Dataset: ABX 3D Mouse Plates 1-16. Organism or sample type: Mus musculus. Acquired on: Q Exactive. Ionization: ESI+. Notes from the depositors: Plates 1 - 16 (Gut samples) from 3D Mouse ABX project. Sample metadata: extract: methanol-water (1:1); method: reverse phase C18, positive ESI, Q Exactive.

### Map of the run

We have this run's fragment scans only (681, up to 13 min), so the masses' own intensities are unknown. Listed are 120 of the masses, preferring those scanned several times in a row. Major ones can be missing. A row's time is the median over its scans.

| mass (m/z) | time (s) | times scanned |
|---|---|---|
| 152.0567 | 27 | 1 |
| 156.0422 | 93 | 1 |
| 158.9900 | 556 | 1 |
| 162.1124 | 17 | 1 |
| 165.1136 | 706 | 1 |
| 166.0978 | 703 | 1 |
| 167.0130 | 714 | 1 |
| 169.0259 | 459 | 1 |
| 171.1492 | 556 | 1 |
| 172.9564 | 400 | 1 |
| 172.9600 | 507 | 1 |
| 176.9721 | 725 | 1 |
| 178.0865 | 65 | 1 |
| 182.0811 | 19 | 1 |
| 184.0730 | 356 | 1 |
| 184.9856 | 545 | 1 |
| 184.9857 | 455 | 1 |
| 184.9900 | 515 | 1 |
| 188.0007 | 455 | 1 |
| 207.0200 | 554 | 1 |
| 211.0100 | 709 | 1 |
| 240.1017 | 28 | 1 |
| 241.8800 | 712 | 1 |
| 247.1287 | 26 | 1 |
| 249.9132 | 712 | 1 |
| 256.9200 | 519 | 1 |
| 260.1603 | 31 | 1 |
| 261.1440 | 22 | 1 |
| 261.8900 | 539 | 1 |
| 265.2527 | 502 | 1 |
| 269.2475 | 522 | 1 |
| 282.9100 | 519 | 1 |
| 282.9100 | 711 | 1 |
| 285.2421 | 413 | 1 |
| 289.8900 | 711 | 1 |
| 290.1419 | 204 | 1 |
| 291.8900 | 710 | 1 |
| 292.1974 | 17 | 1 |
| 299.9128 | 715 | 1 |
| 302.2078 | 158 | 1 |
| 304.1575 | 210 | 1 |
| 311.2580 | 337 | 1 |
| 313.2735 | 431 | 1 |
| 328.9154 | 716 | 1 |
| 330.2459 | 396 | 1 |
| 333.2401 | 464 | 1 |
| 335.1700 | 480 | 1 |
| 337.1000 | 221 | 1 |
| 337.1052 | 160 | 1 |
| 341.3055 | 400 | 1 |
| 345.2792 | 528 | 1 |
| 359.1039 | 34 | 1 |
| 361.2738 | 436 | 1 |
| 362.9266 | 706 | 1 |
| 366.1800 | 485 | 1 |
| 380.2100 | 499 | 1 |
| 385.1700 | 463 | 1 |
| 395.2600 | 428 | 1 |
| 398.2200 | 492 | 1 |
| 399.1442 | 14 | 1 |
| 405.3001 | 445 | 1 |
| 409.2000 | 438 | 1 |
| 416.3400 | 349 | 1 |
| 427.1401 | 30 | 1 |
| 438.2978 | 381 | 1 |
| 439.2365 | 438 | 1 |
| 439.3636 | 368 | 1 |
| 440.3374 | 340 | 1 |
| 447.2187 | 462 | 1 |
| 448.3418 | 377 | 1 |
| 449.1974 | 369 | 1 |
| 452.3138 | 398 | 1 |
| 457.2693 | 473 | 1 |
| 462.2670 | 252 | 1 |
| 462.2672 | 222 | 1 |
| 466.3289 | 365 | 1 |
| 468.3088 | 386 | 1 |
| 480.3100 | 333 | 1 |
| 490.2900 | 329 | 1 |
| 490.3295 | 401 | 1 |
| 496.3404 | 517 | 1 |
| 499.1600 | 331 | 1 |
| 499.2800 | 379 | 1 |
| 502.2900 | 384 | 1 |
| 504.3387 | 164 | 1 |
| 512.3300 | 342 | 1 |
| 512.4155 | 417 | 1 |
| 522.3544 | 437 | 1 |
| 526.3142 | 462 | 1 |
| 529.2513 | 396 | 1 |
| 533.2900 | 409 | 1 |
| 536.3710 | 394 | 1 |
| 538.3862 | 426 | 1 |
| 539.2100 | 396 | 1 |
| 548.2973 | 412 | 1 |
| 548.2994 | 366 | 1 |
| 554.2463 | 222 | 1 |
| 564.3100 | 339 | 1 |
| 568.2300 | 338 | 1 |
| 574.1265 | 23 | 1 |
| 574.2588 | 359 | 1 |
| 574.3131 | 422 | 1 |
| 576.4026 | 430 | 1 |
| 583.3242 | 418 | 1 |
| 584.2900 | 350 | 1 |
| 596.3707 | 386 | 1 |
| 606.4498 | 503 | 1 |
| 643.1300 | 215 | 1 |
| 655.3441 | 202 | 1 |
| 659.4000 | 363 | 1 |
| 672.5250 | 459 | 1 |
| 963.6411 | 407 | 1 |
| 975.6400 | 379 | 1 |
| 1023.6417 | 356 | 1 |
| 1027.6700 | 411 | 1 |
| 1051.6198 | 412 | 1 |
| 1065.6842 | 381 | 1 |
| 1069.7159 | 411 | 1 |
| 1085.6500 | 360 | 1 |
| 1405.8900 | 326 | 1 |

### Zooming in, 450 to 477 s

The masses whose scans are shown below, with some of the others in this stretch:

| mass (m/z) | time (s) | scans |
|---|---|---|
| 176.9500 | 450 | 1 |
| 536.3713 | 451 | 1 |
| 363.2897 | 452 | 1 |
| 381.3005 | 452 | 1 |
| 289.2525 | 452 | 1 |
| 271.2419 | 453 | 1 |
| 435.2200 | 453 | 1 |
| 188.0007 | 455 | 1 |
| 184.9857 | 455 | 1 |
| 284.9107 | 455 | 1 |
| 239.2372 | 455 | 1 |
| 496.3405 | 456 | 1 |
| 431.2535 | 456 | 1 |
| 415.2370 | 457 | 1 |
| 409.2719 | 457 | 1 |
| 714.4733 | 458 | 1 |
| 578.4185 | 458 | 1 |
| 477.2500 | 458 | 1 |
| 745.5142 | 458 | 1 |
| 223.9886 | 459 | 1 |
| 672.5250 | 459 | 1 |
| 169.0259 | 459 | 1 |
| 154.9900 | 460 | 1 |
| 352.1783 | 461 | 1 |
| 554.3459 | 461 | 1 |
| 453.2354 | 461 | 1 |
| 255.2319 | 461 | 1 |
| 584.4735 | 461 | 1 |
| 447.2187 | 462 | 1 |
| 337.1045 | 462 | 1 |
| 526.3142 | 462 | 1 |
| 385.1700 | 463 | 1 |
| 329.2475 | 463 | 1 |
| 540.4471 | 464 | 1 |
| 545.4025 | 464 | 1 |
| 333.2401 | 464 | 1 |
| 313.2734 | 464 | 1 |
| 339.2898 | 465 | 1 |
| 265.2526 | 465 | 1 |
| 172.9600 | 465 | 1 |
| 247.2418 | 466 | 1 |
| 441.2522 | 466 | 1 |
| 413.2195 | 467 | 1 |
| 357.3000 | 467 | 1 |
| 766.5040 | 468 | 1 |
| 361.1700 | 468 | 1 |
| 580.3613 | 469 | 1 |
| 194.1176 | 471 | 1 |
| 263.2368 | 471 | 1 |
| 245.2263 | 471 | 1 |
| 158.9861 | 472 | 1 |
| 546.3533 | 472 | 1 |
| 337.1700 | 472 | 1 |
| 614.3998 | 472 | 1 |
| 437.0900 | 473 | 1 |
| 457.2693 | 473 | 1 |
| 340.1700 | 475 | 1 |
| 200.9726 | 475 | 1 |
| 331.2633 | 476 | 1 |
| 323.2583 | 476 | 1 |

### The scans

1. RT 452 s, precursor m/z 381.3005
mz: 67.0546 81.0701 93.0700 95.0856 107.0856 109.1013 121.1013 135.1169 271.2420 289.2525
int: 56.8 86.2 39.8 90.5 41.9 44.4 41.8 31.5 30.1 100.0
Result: C23H41O4+; most likely C23H40O4 as [M+H]+. No structure assigned. Estimated probability 0.97. Likely class: Glycerolipids.

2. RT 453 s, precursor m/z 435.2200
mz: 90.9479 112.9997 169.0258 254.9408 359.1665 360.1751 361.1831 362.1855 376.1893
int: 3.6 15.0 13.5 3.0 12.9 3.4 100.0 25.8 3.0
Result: Ranked ion formulas (unconfirmed): C18H36NaO10+ 0.38. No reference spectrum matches.

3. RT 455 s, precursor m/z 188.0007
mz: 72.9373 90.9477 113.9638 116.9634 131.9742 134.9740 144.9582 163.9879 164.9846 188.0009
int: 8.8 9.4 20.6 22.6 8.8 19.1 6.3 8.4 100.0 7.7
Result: Likely inorganic or metal-containing ion. Estimated probability 0.80.

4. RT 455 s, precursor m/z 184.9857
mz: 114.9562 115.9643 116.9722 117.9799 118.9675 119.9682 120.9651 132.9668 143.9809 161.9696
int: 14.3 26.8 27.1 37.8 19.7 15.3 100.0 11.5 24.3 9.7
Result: Likely inorganic or metal-containing ion. Estimated probability 0.80.

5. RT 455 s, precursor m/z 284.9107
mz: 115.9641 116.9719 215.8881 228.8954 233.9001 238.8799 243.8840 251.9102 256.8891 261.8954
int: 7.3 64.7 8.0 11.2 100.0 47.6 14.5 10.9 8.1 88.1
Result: Likely inorganic or metal-containing ion. Estimated probability 0.80.

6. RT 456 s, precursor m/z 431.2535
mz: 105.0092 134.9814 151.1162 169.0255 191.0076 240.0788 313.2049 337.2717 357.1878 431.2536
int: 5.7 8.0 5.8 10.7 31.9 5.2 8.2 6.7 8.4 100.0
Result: Tentative composition C24H35N2O5+. This scan alone may not settle the call.

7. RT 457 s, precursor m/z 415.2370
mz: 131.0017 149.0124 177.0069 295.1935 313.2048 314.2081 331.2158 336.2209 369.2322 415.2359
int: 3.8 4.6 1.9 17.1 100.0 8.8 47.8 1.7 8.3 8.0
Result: Ranked ion formulas (unconfirmed): C19H35N4O4S+ 0.22. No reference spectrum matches.

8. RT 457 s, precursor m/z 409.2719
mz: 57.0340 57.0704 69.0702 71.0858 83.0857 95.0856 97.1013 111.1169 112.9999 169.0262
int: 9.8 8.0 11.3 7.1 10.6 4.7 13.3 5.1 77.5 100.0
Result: C20H42O6P+; most likely C20H41O6P as [M+H]+. No structure assigned. Estimated probability 0.90.
Candidates for C20H41O6P [M+H]+, with the chance of each: CCCCCCCCCCCCCCCC1OCC(COP(=O)(O)OC)O1 (in silico) (0.19) | other (0.81)

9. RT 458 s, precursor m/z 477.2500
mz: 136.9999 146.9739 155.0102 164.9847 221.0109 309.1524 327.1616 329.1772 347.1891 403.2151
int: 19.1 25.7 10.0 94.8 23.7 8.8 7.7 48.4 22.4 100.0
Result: Ranked ion formulas (unconfirmed): C25H38N2O5P+ 0.33. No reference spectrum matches.

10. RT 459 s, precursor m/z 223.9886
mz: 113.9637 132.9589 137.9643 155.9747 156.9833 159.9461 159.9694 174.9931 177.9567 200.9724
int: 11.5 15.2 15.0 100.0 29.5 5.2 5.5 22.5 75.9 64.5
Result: Likely inorganic or metal-containing ion. Estimated probability 0.80.

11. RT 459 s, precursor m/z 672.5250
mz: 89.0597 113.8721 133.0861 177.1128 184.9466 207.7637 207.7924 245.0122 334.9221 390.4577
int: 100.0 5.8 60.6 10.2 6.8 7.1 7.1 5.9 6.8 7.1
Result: C34H74NO11+; most likely C34H70O11 as [M+NH4]+. No structure assigned. Estimated probability 0.87. Likely class: Organooxygen compounds.
Candidates for C34H70O11 [M+NH4]+, with the chance of each: CCCCCCCCCCCCCCOCCOCCOCCOCCOCCOCCOCCOCCOCCOCCO (0.28) | CCCCCCCCCCCCC(C)OCCOCCOCCOCCOCCOCCOCCOCCOCCOCCO (in silico) (0.05) | other (0.67)

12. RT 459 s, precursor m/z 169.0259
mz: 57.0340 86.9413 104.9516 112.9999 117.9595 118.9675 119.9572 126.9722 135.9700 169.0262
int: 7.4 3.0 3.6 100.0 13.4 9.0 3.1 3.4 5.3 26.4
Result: C4H10O5P+; most likely C4H9O5P as [M+H]+. No structure assigned. Estimated probability 0.84. Likely class: Organic phosphoric acids and derivatives. This scan alone may not settle the call.
Candidates for C4H9O5P [M+H]+, with the chance of each: methyl oxiran-2-ylmethyl hydrogen phosphate, COP(=O)(O)OCC1CO1 (0.12) | COP1(=O)OCC(O)CO1 (0.03) | other (0.85)

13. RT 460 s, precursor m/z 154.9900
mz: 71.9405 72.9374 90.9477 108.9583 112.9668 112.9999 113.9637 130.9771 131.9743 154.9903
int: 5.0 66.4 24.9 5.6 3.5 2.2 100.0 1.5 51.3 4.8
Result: Likely inorganic or metal-containing ion. Estimated probability 0.80.

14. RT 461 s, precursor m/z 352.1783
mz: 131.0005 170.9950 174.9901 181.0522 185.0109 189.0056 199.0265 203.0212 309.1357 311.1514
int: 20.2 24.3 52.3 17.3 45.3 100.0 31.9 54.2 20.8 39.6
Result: Likely metal adduct ion. Estimated probability 0.76.

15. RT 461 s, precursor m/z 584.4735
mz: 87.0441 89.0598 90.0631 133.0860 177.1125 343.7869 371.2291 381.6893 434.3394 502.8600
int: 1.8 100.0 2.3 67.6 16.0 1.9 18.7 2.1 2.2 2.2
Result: Tentatively CCCCCCCCCCCCCCOCCOCCOCCOCCOCCOCCOCCOCCO or a related isomer (C30H62O9, [M+NH4]+). Estimated probability 0.60. Likely class: Organooxygen compounds.

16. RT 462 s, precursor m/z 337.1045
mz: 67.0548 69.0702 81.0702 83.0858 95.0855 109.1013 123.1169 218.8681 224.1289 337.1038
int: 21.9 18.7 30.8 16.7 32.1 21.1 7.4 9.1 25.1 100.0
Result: C18H18NaO5+; most likely C18H18O5 as [M+Na]+. No structure assigned. Estimated probability 0.73.

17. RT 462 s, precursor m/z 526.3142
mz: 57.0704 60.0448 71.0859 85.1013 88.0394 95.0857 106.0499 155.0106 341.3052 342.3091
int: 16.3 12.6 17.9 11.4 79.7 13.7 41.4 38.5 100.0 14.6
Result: A weak lead: LPS 18:0, C24H48NO9P, [M+H]+. Estimated probability 0.69.

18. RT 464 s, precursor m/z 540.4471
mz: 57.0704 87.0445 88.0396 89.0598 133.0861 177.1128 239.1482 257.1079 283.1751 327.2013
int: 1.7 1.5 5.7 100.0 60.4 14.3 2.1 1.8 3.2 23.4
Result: Tentatively CCCCCCCCCCCCCCOCCOCCOCCOCCOCCOCCOCCO or a related isomer (C28H58O8, [M+NH4]+). Estimated probability 0.60. Likely class: Organooxygen compounds.

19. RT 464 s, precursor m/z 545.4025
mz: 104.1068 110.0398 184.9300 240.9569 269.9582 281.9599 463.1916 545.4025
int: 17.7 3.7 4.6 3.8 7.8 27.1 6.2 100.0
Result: Elutes with scan 18, and together they fit one molecule, C28H58O8, as [M+NH4]+ there and [M+Na]+ here. That would make the ion C28H58NaO8+.

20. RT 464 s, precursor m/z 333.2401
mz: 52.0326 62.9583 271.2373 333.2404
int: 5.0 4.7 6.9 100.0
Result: Ion formula C19H34NaO3+; adduct and structure open. Another ion of the same compound would help confirm this.

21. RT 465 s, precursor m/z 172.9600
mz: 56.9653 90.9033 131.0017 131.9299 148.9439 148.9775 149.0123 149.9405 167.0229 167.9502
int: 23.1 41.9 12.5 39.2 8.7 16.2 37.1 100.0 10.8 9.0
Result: Likely inorganic or metal-containing ion. Estimated probability 0.80.

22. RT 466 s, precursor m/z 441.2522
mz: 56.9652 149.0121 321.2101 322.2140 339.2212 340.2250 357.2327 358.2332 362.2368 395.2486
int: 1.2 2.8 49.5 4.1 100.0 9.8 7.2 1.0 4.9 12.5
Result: Ranked ion formulas (unconfirmed): C21H37N4O4S+ 0.09. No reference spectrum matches.

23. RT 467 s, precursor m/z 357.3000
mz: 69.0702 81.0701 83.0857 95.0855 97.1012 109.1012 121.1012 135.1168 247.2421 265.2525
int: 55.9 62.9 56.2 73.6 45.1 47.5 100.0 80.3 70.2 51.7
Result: A weak lead: MG 18:1, C21H40O4, [M+H]+. Estimated probability 0.51.

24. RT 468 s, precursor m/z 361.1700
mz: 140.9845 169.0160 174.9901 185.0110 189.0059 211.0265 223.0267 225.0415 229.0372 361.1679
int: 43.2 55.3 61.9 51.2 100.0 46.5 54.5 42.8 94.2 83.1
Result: Probably not a sample metabolite as such: nickel adduct ion, NiC17H35O2S+. Estimated probability 0.69.

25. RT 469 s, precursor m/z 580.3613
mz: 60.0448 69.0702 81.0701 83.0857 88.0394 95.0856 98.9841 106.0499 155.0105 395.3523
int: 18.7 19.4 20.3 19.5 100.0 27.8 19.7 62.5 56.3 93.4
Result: A weak lead: LPS 22:1, C28H54NO9P, [M+H]+. Estimated probability 0.57.

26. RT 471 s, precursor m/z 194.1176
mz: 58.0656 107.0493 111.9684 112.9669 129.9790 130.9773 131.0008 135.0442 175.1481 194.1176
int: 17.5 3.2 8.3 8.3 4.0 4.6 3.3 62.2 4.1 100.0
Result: Precursor loses C3H9N to 135.0442. Tentatively (4-carboxyphenyl)methyl-trimethylazanium, C[N+](C)(C)Cc1ccc(C(=O)O)cc1 (C11H16NO2, [M]+). Estimated probability 0.55.
Candidates for C11H16NO2 [M]+, with the chance of each: (4-carboxyphenyl)methyl-trimethylazanium, C[N+](C)(C)Cc1ccc(C(=O)O)cc1 (0.55) | (3-carboxyphenyl)methyl-trimethylazanium, C[N+](C)(C)Cc1cccc(C(=O)O)c1 (0.06) | other (0.39)

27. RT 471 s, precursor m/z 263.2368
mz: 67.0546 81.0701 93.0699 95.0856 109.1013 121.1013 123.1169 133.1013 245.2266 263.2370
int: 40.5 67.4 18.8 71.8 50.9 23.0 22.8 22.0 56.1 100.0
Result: Precursor loses H2O to 245.2266. Ion formula C18H31O+; adduct and structure open. Estimated probability 1.00. Likely class: Fatty Acyls.

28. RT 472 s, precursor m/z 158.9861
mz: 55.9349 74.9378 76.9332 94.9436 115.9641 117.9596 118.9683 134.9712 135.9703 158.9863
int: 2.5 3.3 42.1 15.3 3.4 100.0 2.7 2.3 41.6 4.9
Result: Likely inorganic or metal-containing ion. Estimated probability 0.80.

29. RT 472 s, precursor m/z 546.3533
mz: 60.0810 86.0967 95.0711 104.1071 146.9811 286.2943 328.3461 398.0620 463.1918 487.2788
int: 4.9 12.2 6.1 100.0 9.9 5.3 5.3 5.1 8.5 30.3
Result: Precursor loses C3H9N to 487.2788. C26H54NNaO7P+; most likely C26H54NO7P as [M+Na]+. No structure assigned. Estimated probability 0.96. Likely class: Glycerophospholipids.

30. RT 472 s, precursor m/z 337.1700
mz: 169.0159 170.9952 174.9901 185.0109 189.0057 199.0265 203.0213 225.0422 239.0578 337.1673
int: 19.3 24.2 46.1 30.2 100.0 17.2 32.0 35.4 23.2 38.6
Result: Probably not a sample metabolite as such: nickel adduct ion, NiC15H35O2S+. Estimated probability 0.66.

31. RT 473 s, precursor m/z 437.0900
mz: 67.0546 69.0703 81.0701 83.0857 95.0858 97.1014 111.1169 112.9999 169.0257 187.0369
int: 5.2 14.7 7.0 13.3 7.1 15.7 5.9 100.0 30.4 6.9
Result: Small ions: 97.1014 C7H13+, 95.0858 C7H11+, 83.0857 C6H11+, 81.0701 C6H9+, 69.0703 C5H9+. Ranked ion formulas (unconfirmed): C14H22NaO14+ 0.80. If right, neutral C14H22O14, [M+Na]+. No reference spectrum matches.

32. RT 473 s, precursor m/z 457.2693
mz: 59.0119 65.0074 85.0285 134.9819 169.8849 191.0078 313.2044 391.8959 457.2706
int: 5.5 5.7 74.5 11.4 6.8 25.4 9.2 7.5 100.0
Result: Tentative composition C22H43NaO6P+. Estimated probability 0.53.
Candidates for C22H43O6P [M+Na]+, with the chance of each: CCCCCCCCCCCCCCCCCC(=O)OCC1COP(=O)(OC)O1 (in silico) (0.10) | other (0.90)

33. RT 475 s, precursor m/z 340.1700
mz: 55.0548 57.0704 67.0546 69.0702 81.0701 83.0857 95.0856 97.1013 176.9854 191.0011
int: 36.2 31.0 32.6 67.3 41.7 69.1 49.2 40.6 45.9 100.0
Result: Small ions: 97.1013 C7H13+, 95.0856 C7H11+, 83.0857 C6H11+, 81.0701 C6H9+, 69.0702 C5H9+. Formula: undetermined. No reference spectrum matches.

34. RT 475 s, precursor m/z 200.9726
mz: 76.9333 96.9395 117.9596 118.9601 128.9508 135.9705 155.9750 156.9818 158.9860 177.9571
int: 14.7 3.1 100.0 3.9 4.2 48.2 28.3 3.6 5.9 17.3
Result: Likely inorganic or metal-containing ion. Estimated probability 0.80.

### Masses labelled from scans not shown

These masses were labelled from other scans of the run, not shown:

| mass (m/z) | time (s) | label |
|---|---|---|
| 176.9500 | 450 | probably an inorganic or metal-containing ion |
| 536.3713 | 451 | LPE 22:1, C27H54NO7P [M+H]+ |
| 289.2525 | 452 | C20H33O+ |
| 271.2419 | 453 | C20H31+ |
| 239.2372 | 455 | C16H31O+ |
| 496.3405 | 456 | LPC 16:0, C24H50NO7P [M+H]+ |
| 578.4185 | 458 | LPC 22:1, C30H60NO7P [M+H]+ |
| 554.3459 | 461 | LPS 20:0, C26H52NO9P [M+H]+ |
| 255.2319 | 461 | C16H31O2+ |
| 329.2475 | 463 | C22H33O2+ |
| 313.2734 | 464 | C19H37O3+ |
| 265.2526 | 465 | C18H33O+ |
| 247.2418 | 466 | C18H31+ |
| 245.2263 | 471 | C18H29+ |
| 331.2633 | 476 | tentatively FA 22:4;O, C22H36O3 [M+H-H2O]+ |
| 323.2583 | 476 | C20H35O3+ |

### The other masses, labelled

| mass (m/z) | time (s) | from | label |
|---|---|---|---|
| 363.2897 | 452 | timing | probably [M+H-H2O]+ of the molecule that gives 381.3005 (C23H40O4) |
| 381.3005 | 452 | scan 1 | probably C23H40O4 [M+H]+ |
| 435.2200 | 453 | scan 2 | no label |
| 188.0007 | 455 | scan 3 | probably an inorganic or metal-containing ion |
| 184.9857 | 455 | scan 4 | probably an inorganic or metal-containing ion |
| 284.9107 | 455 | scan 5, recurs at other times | probably an inorganic or metal-containing ion (perhaps background, or a peak's tail) |
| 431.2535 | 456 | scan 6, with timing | tentatively C24H35N2O5+, though it may just be [M+Na]+ of the molecule that gives 409.2719 (C20H41O6P) |
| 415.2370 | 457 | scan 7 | no label |
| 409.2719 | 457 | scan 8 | probably C20H41O6P [M+H]+ |
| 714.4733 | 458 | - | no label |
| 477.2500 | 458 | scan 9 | no label |
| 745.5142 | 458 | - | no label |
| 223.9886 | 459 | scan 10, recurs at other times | probably an inorganic or metal-containing ion (perhaps background, or a peak's tail) |
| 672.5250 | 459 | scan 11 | probably C34H70O11 [M+NH4]+ |
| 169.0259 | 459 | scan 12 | probably C4H9O5P [M+H]+ |
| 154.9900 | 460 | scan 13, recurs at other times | probably an inorganic or metal-containing ion (perhaps background, or a peak's tail) |
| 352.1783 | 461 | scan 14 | probably a metal adduct ion |
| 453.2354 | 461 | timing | probably [M+2Na-H]+ of the molecule that gives 409.2719 (C20H41O6P) |
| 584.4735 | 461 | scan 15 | tentatively CCCCCCCCCCCCCCOCCOCCOCCOCCOCCOCCOCCOCCO or an isomer, C30H62O9 [M+NH4]+, usually a lab contaminant |
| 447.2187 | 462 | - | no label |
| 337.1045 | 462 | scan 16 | probably C18H18O5 [M+Na]+ |
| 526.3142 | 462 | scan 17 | tentatively LPS 18:0, C24H48NO9P [M+H]+ |
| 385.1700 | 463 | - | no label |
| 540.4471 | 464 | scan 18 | tentatively CCCCCCCCCCCCCCOCCOCCOCCOCCOCCOCCOCCO or an isomer, C28H58O8 [M+NH4]+, usually a lab contaminant |
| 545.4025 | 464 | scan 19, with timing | probably [M+Na]+ of the molecule that gives 540.4471 (tentatively CCCCCCCCCCCCCCOCCOCCOCCOCCOCCOCCOCCO or an isomer), usually a lab contaminant |
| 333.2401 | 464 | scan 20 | probably C19H34NaO3+ |
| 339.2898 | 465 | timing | probably [M+H-H2O]+ of the molecule that gives 357.3000 (tentatively MG 18:1) |
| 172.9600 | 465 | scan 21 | probably an inorganic or metal-containing ion |
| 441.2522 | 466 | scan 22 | no label |
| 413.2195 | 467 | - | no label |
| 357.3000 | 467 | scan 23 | tentatively MG 18:1, C21H40O4 [M+H]+ |
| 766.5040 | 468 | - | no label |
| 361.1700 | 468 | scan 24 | probably a nickel adduct ion |
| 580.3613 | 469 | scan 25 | tentatively LPS 22:1, C28H54NO9P [M+H]+ |
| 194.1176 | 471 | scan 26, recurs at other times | tentatively (4-carboxyphenyl)methyl-trimethylazanium, C11H16NO2 [M]+, usually a lab contaminant (perhaps background, or a peak's tail) |
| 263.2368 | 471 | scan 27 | C18H31O+ |
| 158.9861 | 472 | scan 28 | probably an inorganic or metal-containing ion |
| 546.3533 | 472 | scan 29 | probably C26H54NO7P [M+Na]+ |
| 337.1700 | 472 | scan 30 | probably a nickel adduct ion |
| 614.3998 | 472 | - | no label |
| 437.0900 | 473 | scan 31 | no label |
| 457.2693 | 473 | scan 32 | tentatively C22H43NaO6P+ |
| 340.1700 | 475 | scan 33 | no label |
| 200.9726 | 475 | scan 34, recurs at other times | probably an inorganic or metal-containing ion (perhaps background, or a peak's tail) |

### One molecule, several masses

- At 452 s, 2 masses probably come from one molecule, C23H40O4: 381.3005 [M+H]+ and 363.2897 [M+H-H2O]+.
- At 457 s, 2 masses probably come from one molecule, C20H41O6P: 409.2719 [M+H]+ and 453.2354 [M+2Na-H]+.
- At 464 s, 2 masses probably come from one molecule, tentatively CCCCCCCCCCCCCCOCCOCCOCCOCCOCCOCCOCCO or an isomer (C28H58O8), usually a lab contaminant: 540.4471 [M+NH4]+ and 545.4025 [M+Na]+.
- At 467 s, 2 masses probably come from one molecule, tentatively MG 18:1 (C21H40O4): 357.3000 [M+H]+ and 339.2898 [M+H-H2O]+.